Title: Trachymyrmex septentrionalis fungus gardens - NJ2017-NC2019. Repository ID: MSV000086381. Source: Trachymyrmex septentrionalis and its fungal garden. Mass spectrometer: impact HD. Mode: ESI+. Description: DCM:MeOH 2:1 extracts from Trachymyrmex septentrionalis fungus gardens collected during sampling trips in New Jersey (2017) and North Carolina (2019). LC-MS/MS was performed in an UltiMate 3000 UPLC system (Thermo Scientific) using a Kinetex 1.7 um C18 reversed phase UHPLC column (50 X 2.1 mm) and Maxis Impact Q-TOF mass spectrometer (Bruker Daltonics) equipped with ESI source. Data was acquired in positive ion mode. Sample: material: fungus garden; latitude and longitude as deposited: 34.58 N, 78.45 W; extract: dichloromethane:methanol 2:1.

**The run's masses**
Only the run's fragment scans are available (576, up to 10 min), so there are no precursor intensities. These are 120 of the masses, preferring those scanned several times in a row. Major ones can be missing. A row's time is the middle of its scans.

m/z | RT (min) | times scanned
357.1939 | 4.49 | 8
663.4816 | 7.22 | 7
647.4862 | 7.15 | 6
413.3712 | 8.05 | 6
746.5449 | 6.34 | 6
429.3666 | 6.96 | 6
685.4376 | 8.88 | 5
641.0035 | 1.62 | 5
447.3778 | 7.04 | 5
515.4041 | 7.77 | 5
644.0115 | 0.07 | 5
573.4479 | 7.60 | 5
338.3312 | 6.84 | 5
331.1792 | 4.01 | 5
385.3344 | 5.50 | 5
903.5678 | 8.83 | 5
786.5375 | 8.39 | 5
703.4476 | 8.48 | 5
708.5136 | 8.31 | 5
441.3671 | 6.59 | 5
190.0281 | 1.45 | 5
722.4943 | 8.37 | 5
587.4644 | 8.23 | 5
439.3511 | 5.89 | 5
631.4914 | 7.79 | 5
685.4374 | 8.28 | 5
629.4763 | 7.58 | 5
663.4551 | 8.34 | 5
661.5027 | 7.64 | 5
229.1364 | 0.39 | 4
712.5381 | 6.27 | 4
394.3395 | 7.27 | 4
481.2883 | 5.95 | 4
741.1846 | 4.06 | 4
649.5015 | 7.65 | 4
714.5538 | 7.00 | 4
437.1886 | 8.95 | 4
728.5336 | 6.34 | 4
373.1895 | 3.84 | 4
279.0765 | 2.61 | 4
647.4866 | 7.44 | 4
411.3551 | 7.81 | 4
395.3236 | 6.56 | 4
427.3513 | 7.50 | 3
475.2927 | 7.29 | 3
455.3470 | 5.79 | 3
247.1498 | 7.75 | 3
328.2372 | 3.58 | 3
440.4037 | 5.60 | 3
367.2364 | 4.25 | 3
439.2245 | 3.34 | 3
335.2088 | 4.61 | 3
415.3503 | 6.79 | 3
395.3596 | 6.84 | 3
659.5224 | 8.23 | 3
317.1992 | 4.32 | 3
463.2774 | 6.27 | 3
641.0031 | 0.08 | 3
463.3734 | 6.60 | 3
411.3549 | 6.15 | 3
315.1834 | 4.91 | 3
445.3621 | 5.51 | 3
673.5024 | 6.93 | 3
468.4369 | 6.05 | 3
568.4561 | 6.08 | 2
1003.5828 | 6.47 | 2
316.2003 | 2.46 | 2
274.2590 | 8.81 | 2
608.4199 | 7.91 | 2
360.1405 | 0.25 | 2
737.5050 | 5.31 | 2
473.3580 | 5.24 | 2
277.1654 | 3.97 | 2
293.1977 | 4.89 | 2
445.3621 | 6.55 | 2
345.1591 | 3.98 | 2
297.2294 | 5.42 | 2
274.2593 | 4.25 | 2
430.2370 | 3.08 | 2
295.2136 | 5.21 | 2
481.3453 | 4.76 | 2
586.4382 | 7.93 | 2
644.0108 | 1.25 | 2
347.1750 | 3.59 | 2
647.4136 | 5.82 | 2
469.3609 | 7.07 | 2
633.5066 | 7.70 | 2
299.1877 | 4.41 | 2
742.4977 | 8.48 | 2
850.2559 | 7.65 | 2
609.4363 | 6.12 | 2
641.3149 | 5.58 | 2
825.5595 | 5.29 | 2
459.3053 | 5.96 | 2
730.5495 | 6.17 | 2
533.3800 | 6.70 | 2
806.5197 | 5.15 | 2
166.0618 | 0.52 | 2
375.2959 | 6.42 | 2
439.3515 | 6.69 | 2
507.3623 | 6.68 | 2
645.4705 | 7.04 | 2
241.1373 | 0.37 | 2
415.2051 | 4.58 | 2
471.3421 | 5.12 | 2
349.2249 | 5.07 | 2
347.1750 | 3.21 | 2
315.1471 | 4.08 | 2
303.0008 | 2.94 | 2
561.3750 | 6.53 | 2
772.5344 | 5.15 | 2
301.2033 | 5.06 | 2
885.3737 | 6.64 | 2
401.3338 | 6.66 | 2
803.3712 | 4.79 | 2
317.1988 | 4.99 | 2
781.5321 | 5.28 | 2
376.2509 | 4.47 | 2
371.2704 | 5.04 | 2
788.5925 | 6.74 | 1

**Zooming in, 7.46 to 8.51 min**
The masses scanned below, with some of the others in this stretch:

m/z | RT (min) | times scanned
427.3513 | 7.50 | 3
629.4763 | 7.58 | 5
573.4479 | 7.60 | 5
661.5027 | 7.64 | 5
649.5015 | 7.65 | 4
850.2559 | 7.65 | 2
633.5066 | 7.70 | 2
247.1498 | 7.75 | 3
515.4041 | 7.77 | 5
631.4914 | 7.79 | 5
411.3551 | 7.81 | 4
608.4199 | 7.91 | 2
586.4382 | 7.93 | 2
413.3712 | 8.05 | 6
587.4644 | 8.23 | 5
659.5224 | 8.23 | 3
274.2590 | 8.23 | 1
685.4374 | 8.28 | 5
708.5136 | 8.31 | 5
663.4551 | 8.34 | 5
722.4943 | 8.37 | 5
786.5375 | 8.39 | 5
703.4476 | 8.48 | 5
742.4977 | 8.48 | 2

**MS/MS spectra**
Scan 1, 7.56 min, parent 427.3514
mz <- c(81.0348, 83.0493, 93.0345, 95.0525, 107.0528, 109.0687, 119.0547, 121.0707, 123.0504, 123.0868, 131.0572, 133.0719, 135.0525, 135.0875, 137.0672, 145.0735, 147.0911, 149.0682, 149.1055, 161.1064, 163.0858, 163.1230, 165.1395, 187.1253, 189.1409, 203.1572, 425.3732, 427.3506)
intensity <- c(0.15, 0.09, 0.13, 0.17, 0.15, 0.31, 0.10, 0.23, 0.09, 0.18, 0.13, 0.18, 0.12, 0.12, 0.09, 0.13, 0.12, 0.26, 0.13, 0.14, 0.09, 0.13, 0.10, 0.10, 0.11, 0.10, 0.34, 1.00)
By mass alone: 163.1230 C10H15N2+, 83.0493 C5H7O+.

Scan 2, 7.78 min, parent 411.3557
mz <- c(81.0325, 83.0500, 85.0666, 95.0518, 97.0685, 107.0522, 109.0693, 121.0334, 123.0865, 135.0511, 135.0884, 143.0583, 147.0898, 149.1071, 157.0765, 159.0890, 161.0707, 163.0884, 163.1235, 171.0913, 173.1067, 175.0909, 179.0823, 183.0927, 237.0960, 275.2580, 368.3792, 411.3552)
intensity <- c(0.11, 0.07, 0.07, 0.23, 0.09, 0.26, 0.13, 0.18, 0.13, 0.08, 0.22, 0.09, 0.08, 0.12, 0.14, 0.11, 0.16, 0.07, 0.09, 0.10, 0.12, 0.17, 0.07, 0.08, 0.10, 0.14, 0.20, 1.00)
By mass alone: 171.0913 C11H11N2+, 157.0765 C10H9N2+, 149.1071 C9H13N2+.

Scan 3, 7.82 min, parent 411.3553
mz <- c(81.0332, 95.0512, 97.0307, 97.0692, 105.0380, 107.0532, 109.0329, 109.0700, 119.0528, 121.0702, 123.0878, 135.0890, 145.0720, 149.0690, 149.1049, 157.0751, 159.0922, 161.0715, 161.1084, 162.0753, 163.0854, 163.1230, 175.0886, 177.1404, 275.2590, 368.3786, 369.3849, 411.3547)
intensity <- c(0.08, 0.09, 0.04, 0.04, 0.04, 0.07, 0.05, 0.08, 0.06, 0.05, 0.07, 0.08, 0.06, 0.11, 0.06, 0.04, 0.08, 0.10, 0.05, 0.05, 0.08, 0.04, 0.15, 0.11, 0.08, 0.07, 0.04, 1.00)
By mass alone: 163.1230 C10H15N2+, 81.0332 C5H5O+.

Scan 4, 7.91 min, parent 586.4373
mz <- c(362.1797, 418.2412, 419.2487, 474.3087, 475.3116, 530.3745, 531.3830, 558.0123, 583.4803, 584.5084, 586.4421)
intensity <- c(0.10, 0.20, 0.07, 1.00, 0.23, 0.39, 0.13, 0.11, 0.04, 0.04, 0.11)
Best ion formula, uncertain: C36H61NO3P+. This scan alone may not settle the call.

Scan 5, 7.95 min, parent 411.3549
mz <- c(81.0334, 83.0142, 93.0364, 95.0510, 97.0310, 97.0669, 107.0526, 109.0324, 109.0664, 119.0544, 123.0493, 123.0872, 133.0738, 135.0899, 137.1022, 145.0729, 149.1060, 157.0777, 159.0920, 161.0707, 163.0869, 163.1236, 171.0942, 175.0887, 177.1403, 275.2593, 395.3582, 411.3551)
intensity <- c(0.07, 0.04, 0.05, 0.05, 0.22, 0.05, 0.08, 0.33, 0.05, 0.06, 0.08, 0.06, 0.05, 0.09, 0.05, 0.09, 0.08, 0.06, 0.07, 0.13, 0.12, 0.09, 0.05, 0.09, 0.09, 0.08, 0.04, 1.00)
By mass alone: 161.0707 C9H9N2O+, 159.0920 C10H11N2+, 81.0334 C5H5O+. Possible markers: 159.0920 (tryptophan immonium).

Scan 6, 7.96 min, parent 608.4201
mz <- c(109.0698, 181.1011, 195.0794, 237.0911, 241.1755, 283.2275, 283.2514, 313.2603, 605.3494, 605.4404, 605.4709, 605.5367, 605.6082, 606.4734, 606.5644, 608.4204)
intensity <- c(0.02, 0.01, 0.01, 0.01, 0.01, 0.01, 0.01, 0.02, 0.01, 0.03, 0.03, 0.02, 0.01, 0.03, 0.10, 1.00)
Best ion formula, uncertain: C36H60NNaO3P+. Another ion of the same compound would help confirm this.

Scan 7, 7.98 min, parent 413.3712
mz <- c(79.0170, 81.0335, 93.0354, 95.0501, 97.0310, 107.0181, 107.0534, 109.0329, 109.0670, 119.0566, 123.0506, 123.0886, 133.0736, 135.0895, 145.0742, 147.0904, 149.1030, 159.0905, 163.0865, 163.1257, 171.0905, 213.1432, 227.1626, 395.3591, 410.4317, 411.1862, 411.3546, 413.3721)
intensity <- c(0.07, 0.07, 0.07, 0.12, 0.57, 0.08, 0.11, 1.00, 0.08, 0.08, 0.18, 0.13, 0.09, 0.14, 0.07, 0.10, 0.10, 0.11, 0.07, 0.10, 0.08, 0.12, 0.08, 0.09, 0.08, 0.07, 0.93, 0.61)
By mass alone: 81.0335 C5H5O+.

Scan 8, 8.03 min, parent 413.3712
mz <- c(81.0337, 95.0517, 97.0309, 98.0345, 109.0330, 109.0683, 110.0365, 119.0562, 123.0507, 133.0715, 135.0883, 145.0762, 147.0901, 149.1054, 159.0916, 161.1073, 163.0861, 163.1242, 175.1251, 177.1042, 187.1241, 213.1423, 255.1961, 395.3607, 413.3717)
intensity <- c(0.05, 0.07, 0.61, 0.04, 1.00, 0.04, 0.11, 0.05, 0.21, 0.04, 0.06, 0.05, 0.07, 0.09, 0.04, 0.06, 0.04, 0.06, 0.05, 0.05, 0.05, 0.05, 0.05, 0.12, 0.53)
Losses from the precursor: H2O to 395.3607. By mass alone: 161.1073 C10H13N2+, 145.0762 C9H9N2+.

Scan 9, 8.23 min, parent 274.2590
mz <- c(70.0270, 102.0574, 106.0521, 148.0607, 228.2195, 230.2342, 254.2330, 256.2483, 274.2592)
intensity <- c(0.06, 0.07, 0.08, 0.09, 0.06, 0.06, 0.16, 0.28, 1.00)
Losses from the precursor: H2O to 256.2483.

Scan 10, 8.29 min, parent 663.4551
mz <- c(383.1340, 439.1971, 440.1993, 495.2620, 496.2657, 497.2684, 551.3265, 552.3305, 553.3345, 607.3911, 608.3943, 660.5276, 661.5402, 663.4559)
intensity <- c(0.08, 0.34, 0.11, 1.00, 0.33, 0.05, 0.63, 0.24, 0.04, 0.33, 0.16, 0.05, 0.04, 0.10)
Composition C42H64O4P+; not identified further. This scan alone may not settle the call.

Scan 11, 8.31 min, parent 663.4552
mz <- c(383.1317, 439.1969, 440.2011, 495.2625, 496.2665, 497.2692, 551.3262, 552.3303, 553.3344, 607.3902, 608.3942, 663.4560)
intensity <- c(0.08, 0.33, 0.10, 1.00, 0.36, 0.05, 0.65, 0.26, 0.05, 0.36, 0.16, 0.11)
Composition C42H64O4P+; not identified further. This scan alone may not settle the call.

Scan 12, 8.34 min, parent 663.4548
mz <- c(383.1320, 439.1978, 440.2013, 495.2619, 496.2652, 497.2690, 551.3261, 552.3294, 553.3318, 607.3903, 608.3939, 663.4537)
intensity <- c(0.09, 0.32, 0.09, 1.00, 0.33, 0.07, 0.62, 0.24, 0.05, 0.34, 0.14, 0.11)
Composition C42H64O4P+; not identified further. This scan alone may not settle the call.

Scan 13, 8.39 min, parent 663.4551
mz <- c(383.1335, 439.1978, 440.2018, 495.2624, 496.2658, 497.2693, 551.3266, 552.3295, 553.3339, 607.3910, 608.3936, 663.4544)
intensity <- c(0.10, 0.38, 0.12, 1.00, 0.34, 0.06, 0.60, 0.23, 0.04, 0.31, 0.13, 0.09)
Composition C42H64O4P+; not identified further. This scan alone may not settle the call.

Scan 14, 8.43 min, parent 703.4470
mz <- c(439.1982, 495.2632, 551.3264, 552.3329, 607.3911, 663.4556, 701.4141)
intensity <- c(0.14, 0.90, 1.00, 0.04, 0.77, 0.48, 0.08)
Best ion formula, uncertain: C42H65NaO5P+. Confidence 0.87.
Fragment ions: 663.4556 = C42H64O4P+ (loss of HNaO); 607.3911 = C38H56O4P+ (loss of C4H9NaO); 551.3264 = C32H49NaO4P+ (loss of C10H16O); 495.2632 = C28H41NaO4P+

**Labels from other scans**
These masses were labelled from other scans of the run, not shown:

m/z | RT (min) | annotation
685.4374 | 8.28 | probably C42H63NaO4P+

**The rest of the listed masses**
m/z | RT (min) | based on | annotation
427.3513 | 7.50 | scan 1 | unknown
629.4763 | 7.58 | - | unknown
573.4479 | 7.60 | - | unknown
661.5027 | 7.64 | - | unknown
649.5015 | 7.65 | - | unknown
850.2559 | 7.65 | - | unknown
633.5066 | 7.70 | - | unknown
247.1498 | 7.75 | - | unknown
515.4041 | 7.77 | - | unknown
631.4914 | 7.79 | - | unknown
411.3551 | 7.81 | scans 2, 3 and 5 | unknown
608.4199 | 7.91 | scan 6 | tentatively C36H60NNaO3P+
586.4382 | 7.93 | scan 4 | tentatively C36H61NO3P+
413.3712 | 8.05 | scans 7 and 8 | unknown
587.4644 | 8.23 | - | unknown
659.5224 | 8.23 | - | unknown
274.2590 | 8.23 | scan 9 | unknown
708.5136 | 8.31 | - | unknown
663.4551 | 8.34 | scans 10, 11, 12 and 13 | probably C42H64O4P+
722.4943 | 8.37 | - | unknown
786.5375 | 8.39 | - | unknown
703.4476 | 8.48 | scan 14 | tentatively C42H65NaO5P+
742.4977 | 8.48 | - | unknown